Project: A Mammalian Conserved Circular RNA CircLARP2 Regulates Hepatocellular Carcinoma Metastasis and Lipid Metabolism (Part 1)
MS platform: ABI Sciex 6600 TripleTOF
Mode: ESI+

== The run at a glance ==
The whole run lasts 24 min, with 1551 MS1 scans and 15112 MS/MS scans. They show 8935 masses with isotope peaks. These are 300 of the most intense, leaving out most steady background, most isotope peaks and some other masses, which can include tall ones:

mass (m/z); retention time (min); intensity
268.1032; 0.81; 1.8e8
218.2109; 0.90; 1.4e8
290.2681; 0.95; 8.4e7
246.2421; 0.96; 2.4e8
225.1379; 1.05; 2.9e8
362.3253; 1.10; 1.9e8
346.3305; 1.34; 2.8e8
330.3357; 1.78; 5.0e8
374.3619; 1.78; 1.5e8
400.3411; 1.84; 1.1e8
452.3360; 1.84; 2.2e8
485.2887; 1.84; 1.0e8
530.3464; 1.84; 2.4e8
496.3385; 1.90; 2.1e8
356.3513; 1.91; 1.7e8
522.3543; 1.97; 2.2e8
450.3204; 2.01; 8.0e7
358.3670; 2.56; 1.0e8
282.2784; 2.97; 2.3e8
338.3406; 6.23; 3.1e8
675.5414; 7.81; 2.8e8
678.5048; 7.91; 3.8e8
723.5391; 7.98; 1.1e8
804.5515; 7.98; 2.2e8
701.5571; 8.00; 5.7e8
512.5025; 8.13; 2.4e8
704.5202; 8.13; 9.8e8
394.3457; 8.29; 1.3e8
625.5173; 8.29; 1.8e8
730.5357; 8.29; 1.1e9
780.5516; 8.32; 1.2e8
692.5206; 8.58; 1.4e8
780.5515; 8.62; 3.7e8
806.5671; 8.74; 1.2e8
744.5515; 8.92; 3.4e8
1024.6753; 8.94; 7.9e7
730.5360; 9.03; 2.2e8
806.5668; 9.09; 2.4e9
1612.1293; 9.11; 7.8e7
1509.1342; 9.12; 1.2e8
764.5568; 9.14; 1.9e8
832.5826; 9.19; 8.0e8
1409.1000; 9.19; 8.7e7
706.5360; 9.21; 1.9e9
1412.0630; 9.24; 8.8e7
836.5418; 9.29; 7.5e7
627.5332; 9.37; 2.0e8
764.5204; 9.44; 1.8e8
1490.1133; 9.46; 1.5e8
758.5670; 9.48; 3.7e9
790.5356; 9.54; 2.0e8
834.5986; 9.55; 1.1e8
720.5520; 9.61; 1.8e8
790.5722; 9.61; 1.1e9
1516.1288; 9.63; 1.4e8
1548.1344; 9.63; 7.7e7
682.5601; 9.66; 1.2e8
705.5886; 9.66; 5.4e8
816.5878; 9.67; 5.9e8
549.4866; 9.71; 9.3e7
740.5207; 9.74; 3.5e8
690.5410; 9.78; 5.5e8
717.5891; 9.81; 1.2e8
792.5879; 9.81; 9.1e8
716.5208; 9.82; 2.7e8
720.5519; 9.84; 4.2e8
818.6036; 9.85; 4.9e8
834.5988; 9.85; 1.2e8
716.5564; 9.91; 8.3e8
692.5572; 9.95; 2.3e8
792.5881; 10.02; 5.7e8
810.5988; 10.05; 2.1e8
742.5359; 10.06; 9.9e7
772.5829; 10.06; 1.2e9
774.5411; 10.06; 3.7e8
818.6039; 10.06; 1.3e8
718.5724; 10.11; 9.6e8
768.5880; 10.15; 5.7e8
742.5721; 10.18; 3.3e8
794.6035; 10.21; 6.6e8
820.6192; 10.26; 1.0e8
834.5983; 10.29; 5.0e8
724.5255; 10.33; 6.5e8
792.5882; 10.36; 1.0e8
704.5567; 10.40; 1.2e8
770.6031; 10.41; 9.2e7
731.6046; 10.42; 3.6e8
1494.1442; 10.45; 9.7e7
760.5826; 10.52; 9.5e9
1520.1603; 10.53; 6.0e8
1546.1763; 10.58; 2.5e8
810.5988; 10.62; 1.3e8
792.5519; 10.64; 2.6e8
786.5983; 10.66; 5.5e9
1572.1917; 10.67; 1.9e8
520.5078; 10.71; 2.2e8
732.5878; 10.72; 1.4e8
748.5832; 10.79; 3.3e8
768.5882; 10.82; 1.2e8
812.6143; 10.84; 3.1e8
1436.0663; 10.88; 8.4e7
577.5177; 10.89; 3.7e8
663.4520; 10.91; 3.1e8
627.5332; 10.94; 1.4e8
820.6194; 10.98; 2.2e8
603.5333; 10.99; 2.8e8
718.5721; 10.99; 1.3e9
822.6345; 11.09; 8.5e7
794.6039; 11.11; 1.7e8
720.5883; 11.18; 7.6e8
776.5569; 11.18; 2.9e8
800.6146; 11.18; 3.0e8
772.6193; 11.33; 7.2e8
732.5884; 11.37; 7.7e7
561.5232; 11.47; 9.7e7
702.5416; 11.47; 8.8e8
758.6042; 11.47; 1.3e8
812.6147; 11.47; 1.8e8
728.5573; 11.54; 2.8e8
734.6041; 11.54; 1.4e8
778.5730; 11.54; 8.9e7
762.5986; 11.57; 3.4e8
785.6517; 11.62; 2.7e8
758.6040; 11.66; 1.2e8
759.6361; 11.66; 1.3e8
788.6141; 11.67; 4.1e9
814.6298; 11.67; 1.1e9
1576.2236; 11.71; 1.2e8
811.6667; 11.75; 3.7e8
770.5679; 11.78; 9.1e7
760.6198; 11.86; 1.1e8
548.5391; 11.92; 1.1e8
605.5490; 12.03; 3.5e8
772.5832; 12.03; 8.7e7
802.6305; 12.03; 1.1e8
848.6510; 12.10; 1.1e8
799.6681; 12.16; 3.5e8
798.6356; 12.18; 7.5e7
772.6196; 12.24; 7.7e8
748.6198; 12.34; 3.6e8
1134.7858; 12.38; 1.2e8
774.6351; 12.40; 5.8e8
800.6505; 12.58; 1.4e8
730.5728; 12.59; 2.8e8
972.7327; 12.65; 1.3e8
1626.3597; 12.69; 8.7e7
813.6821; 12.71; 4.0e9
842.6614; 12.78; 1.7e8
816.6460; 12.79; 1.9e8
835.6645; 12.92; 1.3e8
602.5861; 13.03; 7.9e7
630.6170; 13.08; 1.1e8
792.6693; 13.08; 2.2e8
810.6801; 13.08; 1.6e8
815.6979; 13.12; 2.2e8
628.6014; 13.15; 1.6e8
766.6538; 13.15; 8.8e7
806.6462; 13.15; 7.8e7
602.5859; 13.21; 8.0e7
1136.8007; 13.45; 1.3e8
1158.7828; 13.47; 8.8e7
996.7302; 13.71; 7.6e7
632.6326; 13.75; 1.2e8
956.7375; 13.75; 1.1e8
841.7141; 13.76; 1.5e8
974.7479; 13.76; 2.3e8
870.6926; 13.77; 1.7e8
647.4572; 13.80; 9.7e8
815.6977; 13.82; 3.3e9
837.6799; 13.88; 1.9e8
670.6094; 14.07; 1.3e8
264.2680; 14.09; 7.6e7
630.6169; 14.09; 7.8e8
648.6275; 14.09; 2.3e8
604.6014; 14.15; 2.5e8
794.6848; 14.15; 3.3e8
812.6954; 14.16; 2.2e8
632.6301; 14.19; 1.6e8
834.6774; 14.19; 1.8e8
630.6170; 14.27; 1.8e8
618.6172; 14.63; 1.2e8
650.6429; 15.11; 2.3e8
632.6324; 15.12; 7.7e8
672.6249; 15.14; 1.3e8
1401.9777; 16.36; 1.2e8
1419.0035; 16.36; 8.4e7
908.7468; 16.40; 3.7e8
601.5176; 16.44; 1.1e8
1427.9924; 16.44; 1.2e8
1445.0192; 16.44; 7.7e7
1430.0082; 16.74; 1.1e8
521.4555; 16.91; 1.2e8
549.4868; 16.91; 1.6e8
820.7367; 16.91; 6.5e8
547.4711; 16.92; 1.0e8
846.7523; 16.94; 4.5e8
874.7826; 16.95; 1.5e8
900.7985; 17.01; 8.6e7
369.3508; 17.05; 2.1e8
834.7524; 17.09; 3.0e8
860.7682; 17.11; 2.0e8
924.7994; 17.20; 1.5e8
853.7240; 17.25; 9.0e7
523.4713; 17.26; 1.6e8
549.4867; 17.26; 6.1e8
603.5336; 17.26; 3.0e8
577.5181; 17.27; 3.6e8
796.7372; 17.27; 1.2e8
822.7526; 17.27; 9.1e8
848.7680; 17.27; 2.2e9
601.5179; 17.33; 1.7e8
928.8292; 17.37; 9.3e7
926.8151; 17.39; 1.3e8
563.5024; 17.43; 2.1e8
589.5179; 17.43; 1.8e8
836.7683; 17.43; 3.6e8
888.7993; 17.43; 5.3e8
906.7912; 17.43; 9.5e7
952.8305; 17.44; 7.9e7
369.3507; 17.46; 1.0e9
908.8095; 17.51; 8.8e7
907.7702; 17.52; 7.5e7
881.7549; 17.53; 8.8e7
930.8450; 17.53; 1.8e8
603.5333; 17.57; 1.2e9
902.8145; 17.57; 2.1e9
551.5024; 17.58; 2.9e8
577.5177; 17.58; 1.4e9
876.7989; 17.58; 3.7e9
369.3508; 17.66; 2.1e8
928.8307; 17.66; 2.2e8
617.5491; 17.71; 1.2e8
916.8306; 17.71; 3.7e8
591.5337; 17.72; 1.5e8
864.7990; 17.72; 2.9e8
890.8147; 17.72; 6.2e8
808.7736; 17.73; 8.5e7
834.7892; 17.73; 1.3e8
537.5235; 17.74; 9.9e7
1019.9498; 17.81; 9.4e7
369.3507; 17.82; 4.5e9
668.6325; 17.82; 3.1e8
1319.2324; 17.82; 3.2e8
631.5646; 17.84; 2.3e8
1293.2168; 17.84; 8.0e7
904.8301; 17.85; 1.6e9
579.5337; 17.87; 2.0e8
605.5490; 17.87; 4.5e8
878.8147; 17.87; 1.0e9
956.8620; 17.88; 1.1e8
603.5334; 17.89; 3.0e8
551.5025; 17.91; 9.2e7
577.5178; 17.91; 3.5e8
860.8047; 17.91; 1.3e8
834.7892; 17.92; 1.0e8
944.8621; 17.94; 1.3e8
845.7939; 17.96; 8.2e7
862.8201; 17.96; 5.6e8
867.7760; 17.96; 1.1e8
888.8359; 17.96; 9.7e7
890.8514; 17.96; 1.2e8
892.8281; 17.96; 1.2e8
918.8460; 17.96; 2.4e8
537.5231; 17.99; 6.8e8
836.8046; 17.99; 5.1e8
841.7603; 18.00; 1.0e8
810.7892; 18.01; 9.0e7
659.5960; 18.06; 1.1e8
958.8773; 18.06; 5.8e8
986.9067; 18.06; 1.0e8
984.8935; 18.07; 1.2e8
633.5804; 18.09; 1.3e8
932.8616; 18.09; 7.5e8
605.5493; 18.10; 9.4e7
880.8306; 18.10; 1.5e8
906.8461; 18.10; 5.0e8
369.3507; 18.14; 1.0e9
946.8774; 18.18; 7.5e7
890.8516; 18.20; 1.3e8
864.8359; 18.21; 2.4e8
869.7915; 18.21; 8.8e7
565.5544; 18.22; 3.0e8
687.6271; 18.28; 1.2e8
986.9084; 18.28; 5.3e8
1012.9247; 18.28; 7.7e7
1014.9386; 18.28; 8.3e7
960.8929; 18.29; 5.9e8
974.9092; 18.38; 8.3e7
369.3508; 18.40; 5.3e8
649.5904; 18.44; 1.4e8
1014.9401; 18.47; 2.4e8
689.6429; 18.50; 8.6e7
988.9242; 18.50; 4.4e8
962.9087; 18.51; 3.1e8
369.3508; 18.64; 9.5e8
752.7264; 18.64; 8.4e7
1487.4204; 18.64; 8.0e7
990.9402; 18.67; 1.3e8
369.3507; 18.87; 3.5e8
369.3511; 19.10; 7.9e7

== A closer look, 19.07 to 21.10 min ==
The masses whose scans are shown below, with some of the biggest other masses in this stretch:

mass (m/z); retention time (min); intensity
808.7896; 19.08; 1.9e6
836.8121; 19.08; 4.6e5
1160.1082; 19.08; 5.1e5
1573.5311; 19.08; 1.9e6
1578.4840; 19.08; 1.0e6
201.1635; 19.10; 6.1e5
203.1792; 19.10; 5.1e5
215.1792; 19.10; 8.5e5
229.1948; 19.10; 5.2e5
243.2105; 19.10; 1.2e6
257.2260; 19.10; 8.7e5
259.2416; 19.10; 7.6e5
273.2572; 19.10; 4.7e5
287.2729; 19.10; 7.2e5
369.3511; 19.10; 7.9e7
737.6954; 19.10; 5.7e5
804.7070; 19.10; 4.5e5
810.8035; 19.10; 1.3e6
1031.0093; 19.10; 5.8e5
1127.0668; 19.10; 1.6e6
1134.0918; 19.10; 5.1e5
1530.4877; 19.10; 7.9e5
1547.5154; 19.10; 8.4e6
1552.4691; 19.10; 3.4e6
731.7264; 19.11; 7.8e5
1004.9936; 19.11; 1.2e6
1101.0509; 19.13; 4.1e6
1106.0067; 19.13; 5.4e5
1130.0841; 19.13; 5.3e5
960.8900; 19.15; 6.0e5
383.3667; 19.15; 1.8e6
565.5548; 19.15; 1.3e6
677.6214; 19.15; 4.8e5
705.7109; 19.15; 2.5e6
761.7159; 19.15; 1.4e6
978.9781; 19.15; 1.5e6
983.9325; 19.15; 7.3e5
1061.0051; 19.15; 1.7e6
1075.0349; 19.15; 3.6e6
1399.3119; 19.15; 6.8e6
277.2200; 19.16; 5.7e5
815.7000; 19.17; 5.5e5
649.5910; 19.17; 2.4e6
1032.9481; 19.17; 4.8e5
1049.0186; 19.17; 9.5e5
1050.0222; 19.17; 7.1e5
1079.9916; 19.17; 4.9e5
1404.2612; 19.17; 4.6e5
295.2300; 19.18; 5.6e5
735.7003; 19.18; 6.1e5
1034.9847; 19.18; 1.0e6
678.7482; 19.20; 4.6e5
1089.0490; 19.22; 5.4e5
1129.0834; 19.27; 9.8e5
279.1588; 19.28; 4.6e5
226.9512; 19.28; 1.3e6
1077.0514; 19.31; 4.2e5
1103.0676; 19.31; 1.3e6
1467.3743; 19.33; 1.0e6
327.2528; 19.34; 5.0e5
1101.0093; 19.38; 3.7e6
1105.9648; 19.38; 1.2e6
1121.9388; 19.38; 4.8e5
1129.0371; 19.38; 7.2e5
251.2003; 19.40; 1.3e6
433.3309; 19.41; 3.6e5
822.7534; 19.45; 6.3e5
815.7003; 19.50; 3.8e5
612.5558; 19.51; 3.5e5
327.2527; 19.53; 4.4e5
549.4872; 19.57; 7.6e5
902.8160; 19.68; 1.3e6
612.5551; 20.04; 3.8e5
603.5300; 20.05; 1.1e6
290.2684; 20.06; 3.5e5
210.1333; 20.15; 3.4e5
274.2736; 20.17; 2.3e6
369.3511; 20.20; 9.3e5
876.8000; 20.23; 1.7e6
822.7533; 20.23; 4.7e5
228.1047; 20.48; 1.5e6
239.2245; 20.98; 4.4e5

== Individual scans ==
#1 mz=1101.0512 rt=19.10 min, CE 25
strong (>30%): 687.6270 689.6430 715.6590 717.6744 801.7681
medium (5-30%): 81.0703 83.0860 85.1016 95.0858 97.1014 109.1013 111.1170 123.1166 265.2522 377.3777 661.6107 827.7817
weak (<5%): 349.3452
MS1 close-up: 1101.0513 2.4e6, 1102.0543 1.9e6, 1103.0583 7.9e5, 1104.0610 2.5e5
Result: Ion formula probably C71H138NO6+.
Fragment ions: 81.0703 = C6H9+; 83.0860 = C6H11+; 85.1016 = C6H13+; 95.0858 = C7H11+; 97.1014 = C7H13+; 109.1013 = C8H13+; 111.1170 = C8H15+; 123.1166 = C9H15+; 265.2522 = C18H33O+; 377.3777 = C26H49O+; 687.6270 = C45H83O4+; 689.6430 = C45H85O4+; 715.6590 = C47H87O4+; 717.6744 = C47H89O4+; 801.7681 = C53H101O4+

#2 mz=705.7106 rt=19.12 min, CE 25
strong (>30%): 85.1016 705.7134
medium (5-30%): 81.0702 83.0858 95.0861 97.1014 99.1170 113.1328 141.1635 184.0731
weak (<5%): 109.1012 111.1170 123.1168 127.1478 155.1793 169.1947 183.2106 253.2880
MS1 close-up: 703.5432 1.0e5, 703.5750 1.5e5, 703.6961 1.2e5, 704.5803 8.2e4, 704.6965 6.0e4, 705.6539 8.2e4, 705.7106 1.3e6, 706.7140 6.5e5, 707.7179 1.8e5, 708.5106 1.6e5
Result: Precursor ion composition C47H93O3+; no structure assigned.
Fragment ions: 81.0702 = C6H9+; 83.0858 = C6H11+; 85.1016 = C6H13+; 95.0861 = C7H11+; 97.1014 = C7H13+; 99.1170 = C7H15+; 109.1012 = C8H13+; 111.1170 = C8H15+; 113.1328 = C8H17+; 127.1478 = C9H19+; 141.1635 = C10H21+; 169.1947 = C12H25+; 705.7134 = C47H93O3+ (precursor)

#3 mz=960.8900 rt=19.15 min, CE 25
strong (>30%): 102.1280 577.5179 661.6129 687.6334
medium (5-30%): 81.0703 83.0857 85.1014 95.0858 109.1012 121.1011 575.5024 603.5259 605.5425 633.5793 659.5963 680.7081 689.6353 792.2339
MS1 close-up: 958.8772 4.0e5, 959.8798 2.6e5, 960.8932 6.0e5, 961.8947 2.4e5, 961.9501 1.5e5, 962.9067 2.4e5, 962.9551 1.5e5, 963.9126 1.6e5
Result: The ion is C61H118NO6+. Estimated probability 1.00.
Fragment ions: 81.0703 = C6H9+; 83.0857 = C6H11+; 85.1014 = C6H13+; 95.0858 = C7H11+; 109.1012 = C8H13+; 121.1011 = C9H13+; 575.5024 = C37H67O4+; 577.5179 = C37H69O4+; 659.5963 = C43H79O4+; 661.6129 = C43H81O4+; 680.7081 = C48H90N+

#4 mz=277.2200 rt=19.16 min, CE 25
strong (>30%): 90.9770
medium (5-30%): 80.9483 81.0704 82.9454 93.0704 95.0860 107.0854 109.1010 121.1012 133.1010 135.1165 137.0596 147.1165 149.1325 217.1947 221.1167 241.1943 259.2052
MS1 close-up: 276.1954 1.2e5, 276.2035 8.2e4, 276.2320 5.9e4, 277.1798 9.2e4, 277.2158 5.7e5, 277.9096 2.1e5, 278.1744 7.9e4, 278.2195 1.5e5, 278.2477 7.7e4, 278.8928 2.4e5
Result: No annotation.

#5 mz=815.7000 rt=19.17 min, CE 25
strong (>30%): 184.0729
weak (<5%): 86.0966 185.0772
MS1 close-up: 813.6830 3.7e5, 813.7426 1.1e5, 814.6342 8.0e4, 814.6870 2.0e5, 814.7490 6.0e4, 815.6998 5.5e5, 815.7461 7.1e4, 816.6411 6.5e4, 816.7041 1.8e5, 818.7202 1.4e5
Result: [M+H]+ of SM 42:1;O2, C47H95N2O6P (rule-based lipid annotation). Only the total of carbons and double bonds is known.
Fragment ions: 184.0729 = C5H15NO4P+

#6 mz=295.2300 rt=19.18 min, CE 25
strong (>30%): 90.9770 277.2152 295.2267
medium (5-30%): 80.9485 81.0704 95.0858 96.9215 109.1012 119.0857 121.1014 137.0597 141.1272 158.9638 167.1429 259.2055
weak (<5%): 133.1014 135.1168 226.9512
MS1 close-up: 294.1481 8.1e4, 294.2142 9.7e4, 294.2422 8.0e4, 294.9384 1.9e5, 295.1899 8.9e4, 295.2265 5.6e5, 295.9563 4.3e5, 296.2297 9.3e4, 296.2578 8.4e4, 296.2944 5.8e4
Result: Low-mass fragments fit 95.0858 C7H11+, 81.0704 C6H9+.

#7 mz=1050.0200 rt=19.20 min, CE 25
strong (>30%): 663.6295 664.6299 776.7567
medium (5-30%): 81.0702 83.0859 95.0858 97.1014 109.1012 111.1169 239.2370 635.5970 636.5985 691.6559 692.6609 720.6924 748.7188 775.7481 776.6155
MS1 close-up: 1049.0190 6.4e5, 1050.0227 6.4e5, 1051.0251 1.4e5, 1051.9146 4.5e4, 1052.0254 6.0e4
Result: The ion is C67H134NO6+. What was isolated is the M+1 isotope of that ion.

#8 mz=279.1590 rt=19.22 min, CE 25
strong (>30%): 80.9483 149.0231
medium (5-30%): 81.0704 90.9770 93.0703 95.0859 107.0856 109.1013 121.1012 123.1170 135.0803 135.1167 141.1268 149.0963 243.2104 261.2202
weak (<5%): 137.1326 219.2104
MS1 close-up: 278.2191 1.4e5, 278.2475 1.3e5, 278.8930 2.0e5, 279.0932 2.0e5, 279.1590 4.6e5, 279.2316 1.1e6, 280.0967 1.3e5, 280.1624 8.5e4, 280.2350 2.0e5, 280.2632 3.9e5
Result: Ion C16H23O4+, likely [M+H]+ of C16H22O4; structure open. Estimated probability 1.00.
Candidates for C16H22O4 [M+H]+, with the chance of each: Dibutyl phthalate, CCCCOC(=O)c1ccccc1C(=O)OCCCC, p=0.15; something else, p=0.85
Fragment ions: 81.0704 = C6H9+; 93.0703 = C7H9+; 95.0859 = C7H11+; 107.0856 = C8H11+; 109.1013 = C8H13+; 121.1012 = C9H13+; 123.1170 = C9H15+; 135.0803 = C9H11O+; 135.1167 = C10H15+; 137.1326 = C10H17+; 141.1268 = C9H17O+; 149.0231 = C8H5O3+; 149.0963 = C10H13O+

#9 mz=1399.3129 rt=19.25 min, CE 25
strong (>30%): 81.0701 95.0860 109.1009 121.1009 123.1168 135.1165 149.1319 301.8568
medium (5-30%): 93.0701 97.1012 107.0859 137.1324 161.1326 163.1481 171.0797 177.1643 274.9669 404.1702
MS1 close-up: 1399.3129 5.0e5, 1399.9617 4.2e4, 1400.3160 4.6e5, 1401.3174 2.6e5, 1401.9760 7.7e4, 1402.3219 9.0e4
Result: Low-mass fragments fit 163.1481 C12H19+, 161.1326 C12H17+, 137.1324 C10H17+, 135.1165 C10H15+, 123.1168 C9H15+, 121.1009 C9H13+, 109.1009 C8H13+, 107.0859 C8H11+, 97.1012 C7H13+, 95.0860 C7H11+, 93.0701 C7H9+, 81.0701 C6H9+.

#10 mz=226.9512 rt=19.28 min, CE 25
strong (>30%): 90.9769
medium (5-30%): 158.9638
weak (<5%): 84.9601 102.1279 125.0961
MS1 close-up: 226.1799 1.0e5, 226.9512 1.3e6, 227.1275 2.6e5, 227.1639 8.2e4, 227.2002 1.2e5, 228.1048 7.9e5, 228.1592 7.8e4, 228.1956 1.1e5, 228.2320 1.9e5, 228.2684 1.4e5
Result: Reads as salt cluster ion. Estimated probability 0.97.

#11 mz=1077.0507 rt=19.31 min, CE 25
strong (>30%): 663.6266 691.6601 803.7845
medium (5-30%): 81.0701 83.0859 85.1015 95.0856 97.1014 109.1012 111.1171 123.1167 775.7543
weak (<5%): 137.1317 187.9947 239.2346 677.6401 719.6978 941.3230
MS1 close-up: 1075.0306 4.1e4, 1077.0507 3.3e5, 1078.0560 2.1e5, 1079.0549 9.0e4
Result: Ion C69H138NO6+, likely [M+NH4]+ of C69H134O6; structure open. Estimated probability 0.92. Likely class: Glycerolipids.
Fragment ions: 81.0701 = C6H9+; 83.0859 = C6H11+; 85.1015 = C6H13+; 95.0856 = C7H11+; 97.1014 = C7H13+; 109.1012 = C8H13+; 111.1171 = C8H15+; 123.1167 = C9H15+; 137.1317 = C10H17+; 691.6601 = C45H87O4+; 775.7543 = C51H99O4+; 803.7845 = C53H103O4+

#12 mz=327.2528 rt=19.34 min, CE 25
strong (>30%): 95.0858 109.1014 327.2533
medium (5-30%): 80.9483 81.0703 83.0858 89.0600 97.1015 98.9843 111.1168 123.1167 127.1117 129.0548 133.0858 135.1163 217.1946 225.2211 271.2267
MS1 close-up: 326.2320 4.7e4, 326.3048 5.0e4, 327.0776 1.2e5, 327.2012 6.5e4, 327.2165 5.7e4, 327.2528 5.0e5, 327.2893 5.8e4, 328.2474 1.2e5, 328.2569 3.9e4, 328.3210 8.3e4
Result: The ion is C19H35O4+. A better scan would help confirm this. Estimated probability 0.95.
Fragment ions: 81.0703 = C6H9+; 83.0858 = C6H11+; 95.0858 = C7H11+; 97.1015 = C7H13+; 109.1014 = C8H13+; 111.1168 = C8H15+; 123.1167 = C9H15+; 127.1117 = C8H15O+; 129.0548 = C6H9O3+; 135.1163 = C10H15+; 217.1946 = C16H25+; 225.2211 = C15H29O+; 271.2267 = C16H31O3+ (C3H4O lost); 327.2533 = C19H35O4+ (precursor)

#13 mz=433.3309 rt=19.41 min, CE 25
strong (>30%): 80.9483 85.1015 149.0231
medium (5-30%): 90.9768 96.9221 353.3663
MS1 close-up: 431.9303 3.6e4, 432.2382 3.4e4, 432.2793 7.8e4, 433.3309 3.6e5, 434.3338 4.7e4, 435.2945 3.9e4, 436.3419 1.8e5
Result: Ion C27H45O4+, likely [M+H]+ of C27H44O4; structure open. Estimated probability 0.95.
Fragment ions: 85.1015 = C6H13+; 149.0231 = C8H5O3+

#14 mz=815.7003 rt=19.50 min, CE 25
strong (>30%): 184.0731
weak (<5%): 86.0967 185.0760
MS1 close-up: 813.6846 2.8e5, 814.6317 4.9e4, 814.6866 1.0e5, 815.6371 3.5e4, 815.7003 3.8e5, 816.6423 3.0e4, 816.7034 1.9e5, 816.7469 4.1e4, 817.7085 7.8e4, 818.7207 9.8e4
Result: Level 3: SM 42:1;O2 | C47H95N2O6P | [M+H]+.
Fragment ions: 184.0731 = C5H15NO4P+

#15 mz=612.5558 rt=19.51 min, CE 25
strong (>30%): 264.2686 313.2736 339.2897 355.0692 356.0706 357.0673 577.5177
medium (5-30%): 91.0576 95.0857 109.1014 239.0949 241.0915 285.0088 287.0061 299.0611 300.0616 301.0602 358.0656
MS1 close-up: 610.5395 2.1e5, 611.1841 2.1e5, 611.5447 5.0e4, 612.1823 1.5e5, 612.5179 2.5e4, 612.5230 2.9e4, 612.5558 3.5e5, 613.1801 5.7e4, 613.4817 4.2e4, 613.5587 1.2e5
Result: The ion is C37H74NO5+. Estimated probability 0.97. Likely class: Glycerolipids.
Fragment ions: 95.0857 = C7H11+; 109.1014 = C8H13+; 264.2686 = C18H34N+; 313.2736 = C19H37O3+; 339.2897 = C21H39O3+; 577.5177 = C37H69O4+ (H2O + NH3 lost)

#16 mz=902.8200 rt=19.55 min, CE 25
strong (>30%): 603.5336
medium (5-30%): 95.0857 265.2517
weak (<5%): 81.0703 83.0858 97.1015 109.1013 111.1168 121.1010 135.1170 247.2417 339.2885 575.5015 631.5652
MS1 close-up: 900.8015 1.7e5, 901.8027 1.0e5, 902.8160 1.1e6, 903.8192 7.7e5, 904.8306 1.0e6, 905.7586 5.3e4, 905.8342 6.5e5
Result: Ion formula probably C57H108NO6+.
Fragment ions: 81.0703 = C6H9+; 95.0857 = C7H11+; 109.1013 = C8H13+; 603.5336 = C39H71O4+

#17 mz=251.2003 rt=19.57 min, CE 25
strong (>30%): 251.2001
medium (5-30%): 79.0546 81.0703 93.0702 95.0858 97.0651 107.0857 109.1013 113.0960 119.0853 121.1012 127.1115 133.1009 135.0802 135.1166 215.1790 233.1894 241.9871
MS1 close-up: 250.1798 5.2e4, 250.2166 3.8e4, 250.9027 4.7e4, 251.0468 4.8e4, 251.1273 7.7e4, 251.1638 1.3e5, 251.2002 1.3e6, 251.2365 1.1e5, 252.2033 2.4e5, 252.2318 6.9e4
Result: The ion is C16H27O2+. Estimated probability 1.00.
Fragment ions: 79.0546 = C6H7+; 81.0703 = C6H9+; 93.0702 = C7H9+; 95.0858 = C7H11+; 97.0651 = C6H9O+; 107.0857 = C8H11+; 109.1013 = C8H13+; 113.0960 = C7H13O+; 119.0853 = C9H11+; 121.1012 = C9H13+; 127.1115 = C8H15O+; 133.1009 = C10H13+; 135.0802 = C9H11O+; 135.1166 = C10H15+; 215.1790 = C16H23+ (2 H2O lost); 233.1894 = C16H25O+ (H2O lost); 251.2001 = C16H27O2+ (precursor)

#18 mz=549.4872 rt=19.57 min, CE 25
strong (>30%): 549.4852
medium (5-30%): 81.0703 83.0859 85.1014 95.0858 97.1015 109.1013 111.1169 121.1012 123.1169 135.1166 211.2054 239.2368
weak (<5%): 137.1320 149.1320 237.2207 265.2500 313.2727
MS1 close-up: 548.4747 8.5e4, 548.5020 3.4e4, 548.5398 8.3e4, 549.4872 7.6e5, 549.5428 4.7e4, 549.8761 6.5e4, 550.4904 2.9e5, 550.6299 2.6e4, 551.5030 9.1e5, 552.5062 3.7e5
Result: The ion is C35H65O4+. Estimated probability 1.00. Likely class: Glycerolipids.
Fragment ions: 81.0703 = C6H9+; 83.0859 = C6H11+; 85.1014 = C6H13+; 95.0858 = C7H11+; 97.1015 = C7H13+; 109.1013 = C8H13+; 111.1169 = C8H15+; 121.1012 = C9H13+; 123.1169 = C9H15+; 135.1166 = C10H15+; 137.1320 = C10H17+; 149.1320 = C11H17+; 211.2054 = C14H27O+; 237.2207 = C16H29O+; 239.2368 = C16H31O+; 549.4852 = C35H65O4+ (precursor)

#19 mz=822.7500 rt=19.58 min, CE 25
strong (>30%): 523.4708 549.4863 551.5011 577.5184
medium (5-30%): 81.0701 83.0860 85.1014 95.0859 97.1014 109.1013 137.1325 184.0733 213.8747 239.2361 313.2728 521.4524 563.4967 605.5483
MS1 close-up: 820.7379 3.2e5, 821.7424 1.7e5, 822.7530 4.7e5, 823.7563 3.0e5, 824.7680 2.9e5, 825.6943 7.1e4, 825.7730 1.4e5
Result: triacylglycerol; TG 48:1; C51H96O6; [M+NH4]+. Sum composition; the individual chains are not resolved.
Fragment ions: 81.0701 = C6H9+; 83.0860 = C6H11+; 85.1014 = C6H13+; 95.0859 = C7H11+; 97.1014 = C7H13+; 109.1013 = C8H13+; 137.1325 = C10H17+; 523.4708 = C33H63O4+; 549.4863 = C35H65O4+; 577.5184 = C37H69O4+

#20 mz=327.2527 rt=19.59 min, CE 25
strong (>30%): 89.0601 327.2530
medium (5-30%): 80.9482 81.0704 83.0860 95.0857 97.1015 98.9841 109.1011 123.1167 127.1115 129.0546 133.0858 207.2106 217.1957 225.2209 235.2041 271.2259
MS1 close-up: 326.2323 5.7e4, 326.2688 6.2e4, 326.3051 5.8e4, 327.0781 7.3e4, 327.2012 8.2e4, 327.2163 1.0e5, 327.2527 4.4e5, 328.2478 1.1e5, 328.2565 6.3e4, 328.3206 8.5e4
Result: The ion is C19H35O4+. Estimated probability 0.97.
Fragment ions: 81.0704 = C6H9+; 83.0860 = C6H11+; 95.0857 = C7H11+; 97.1015 = C7H13+; 109.1011 = C8H13+; 123.1167 = C9H15+; 127.1115 = C8H15O+; 129.0546 = C6H9O3+; 207.2106 = C15H27+; 217.1957 = C16H25+; 225.2209 = C15H29O+; 327.2530 = C19H35O4+ (precursor)

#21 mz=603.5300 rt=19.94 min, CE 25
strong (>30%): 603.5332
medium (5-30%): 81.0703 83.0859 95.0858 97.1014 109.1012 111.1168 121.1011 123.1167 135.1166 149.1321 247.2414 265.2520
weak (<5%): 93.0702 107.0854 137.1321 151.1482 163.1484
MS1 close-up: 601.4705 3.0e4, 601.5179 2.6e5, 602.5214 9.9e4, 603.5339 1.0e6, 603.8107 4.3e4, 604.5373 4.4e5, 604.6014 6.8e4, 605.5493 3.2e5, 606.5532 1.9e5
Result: Low-mass fragments fit 163.1484 C12H19+, 151.1482 C11H19+, 149.1321 C11H17+, 137.1321 C10H17+, 135.1166 C10H15+, 123.1167 C9H15+, 121.1011 C9H13+, 111.1168 C8H15+, 109.1012 C8H13+, 107.0854 C8H11+, 97.1014 C7H13+, 95.0858 C7H11+, 93.0702 C7H9+, 83.0859 C6H11+, 81.0703 C6H9+.

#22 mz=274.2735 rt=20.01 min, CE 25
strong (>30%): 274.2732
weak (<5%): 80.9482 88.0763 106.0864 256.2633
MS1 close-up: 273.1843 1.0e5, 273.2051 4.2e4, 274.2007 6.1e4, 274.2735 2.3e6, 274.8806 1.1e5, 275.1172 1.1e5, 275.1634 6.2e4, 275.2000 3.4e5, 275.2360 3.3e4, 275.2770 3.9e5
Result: The ion is C16H36NO2+. Estimated probability 1.00.
Fragment ions: 88.0763 = C4H10NO+; 106.0864 = C4H12NO2+; 256.2633 = C16H34NO+ (H2O lost); 274.2732 = C16H36NO2+ (precursor)

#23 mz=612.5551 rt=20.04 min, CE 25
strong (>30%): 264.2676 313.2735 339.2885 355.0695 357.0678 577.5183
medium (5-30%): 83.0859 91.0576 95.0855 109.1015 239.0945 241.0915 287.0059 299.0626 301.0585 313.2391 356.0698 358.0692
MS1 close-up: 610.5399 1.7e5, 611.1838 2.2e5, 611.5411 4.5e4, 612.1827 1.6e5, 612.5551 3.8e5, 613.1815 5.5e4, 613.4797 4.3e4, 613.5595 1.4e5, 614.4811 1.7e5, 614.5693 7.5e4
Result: The fragments point to diacylglycerol: DG 16:0_18:1, C37H70O5, [M+NH4]+.
Fragment ions: 83.0859 = C6H11+; 95.0855 = C7H11+; 109.1015 = C8H13+; 313.2735 = C19H37O3+; 339.2885 = C21H39O3+; 577.5183 = C37H69O4+ (H2O + NH3 lost)

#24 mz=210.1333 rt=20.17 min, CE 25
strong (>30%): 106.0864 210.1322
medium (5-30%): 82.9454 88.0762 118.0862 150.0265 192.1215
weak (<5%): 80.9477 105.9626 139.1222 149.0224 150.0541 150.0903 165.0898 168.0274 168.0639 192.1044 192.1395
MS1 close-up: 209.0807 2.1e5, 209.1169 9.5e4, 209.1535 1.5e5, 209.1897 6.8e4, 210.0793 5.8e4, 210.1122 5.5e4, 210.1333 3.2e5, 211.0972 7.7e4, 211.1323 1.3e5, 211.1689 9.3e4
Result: Formula candidates: C8H20NO5+, score 0.63. Top candidate: [M+H]+ of C8H19NO5. Under C8H20NO5+: fragments: 118.0862 C5H12NO2+, 106.0864 C4H12NO2+, 88.0762 C4H10NO+.

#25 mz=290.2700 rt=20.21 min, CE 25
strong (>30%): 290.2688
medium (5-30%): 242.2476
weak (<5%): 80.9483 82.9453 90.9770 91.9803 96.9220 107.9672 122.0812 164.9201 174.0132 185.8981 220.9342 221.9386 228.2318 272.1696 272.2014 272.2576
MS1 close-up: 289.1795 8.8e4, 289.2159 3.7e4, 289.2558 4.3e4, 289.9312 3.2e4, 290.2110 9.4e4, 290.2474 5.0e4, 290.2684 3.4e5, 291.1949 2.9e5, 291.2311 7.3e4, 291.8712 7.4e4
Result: Low-mass fragments fit 122.0812 C4H12NO3+.

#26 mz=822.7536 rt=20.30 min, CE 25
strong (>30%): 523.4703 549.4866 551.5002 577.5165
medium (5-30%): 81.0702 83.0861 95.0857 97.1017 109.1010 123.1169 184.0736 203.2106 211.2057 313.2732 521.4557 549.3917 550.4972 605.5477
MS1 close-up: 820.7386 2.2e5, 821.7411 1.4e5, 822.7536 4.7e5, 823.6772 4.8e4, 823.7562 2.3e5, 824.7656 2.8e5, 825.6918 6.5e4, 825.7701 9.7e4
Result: [M+NH4]+ of TG 48:1, C51H96O6 (rule-based lipid annotation).
Fragment ions: 81.0702 = C6H9+; 83.0861 = C6H11+; 95.0857 = C7H11+; 97.1017 = C7H13+; 109.1010 = C8H13+; 123.1169 = C9H15+; 211.2057 = C14H27O+; 313.2732 = C19H37O3+; 521.4557 = C33H61O4+; 549.4866 = C35H65O4+

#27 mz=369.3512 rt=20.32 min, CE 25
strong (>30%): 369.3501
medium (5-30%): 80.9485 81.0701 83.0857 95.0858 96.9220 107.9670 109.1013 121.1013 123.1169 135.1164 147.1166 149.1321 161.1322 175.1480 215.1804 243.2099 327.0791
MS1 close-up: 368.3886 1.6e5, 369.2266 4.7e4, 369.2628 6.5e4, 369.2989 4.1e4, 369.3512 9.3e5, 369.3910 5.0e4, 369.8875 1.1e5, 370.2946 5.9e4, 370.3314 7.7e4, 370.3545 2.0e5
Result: The ion is C27H45+. Estimated probability 1.00. Likely class: Steroids and steroid derivatives.
Fragment ions: 81.0701 = C6H9+; 83.0857 = C6H11+; 95.0858 = C7H11+; 109.1013 = C8H13+; 121.1013 = C9H13+; 123.1169 = C9H15+; 135.1164 = C10H15+; 147.1166 = C11H15+; 149.1321 = C11H17+; 161.1322 = C12H17+; 175.1480 = C13H19+; 215.1804 = C16H23+; 369.3501 = C27H45+ (precursor)

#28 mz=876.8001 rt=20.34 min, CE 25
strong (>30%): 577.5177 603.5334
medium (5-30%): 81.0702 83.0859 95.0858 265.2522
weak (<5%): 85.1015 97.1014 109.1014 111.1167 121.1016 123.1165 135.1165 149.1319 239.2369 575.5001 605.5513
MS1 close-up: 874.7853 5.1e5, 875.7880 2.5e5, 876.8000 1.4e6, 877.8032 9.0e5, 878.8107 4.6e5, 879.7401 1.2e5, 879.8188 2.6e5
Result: Level 3: TG 52:2 | C55H102O6 | [M+NH4]+. Only the total of carbons and double bonds is known.
Fragment ions: 81.0702 = C6H9+; 83.0859 = C6H11+; 95.0858 = C7H11+; 97.1014 = C7H13+; 109.1014 = C8H13+; 265.2522 = C18H33O+; 577.5177 = C37H69O4+; 603.5334 = C39H71O4+; 605.5513 = C39H73O4+

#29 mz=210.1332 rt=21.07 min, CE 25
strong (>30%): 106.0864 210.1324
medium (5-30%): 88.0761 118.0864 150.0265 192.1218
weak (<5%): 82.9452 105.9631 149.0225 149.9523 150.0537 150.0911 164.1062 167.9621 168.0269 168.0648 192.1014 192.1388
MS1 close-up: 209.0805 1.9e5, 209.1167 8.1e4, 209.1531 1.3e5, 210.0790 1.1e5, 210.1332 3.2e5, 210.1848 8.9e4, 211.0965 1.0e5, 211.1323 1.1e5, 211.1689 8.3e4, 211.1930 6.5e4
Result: [M+H]+ of C8H19NO5; best candidate, uncertain: bis-tris, OCCN(CCO)C(CO)(CO)CO. Estimated probability 0.67. Likely class: Organonitrogen compounds.
Candidates for C8H19NO5 [M+H]+, with the chance of each: bis-tris, OCCN(CCO)C(CO)(CO)CO, p=0.67; OCCN(CCO)CC(O)C(O)CO (in silico), p=0.03; something else, p=0.30
Fragment ions: 88.0761 = C4H10NO+; 106.0864 = C4H12NO2+; 118.0864 = C5H12NO2+ (C3H8O3 lost); 210.1324 = C8H20NO5+ (precursor)

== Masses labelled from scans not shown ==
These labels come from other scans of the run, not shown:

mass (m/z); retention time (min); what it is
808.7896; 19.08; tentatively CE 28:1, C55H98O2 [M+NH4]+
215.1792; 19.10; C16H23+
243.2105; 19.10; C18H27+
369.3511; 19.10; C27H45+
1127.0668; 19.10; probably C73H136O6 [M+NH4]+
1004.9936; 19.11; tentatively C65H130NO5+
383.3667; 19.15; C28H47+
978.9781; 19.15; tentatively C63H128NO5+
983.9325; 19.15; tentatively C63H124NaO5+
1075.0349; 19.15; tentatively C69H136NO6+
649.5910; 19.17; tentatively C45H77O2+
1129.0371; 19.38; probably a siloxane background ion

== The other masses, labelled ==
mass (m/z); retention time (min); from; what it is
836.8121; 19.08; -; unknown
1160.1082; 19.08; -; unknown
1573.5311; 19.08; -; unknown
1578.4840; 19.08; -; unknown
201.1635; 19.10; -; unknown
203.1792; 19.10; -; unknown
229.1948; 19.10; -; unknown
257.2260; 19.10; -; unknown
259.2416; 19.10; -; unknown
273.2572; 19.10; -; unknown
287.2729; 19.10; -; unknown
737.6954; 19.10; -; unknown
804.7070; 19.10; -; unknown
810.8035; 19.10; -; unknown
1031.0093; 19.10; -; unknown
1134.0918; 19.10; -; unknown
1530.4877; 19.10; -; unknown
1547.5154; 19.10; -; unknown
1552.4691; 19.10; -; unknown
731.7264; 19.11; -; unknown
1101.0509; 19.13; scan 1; tentatively C71H138NO6+
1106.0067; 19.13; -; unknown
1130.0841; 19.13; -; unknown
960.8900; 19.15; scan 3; C61H118NO6+
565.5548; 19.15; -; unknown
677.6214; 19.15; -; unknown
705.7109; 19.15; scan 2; C47H93O3+
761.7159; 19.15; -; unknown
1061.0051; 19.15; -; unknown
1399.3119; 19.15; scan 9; unknown
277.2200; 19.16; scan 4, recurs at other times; unknown (perhaps background, or a peak's tail)
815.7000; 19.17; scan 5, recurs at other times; SM 42:1;O2, C47H95N2O6P [M+H]+ (perhaps background, or a peak's tail)
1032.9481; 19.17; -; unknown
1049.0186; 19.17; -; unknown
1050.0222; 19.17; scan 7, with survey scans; probably an isotope peak of 1049.0186
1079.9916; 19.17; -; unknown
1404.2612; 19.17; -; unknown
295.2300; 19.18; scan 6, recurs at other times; unknown (perhaps background, or a peak's tail)
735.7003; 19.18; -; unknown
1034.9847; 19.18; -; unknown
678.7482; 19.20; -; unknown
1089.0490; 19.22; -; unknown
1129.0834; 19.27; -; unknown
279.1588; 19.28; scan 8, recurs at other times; probably C16H22O4 [M+H]+ (perhaps background, or a peak's tail)
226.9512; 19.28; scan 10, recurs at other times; probably a salt cluster ion (perhaps background, or a peak's tail)
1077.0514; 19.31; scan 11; probably C69H134O6 [M+NH4]+
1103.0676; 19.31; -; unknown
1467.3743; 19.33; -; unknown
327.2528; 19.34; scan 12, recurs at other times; probably C19H35O4+ (perhaps background, or a peak's tail)
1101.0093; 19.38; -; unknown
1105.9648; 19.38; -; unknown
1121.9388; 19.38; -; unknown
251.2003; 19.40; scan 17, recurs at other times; C16H27O2+ (perhaps background, or a peak's tail)
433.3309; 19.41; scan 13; probably C27H44O4 [M+H]+
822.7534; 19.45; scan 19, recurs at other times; TG 48:1, C51H96O6 [M+NH4]+ (perhaps background, or a peak's tail)
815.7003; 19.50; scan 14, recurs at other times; SM 42:1;O2, C47H95N2O6P [M+H]+ (perhaps background, or a peak's tail)
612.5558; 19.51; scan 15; C37H74NO5+
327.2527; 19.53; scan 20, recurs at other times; C19H35O4+ (perhaps background, or a peak's tail)
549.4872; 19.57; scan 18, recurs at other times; C35H65O4+ (perhaps background, or a peak's tail)
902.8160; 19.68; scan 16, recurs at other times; tentatively C57H108NO6+ (perhaps background, or a peak's tail)
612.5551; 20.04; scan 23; DG 16:0_18:1, C37H70O5 [M+NH4]+
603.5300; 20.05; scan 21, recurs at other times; unknown (perhaps background, or a peak's tail)
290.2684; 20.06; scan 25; unknown
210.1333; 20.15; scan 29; tentatively bis-tris, C8H19NO5 [M+H]+, usually a lab contaminant
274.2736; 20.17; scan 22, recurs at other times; C16H36NO2+ (perhaps background, or a peak's tail)
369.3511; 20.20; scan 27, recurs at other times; C27H45+ (perhaps background, or a peak's tail)
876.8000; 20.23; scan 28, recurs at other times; TG 52:2, C55H102O6 [M+NH4]+ (perhaps background, or a peak's tail)
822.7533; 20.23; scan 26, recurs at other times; TG 48:1, C51H96O6 [M+NH4]+ (perhaps background, or a peak's tail)
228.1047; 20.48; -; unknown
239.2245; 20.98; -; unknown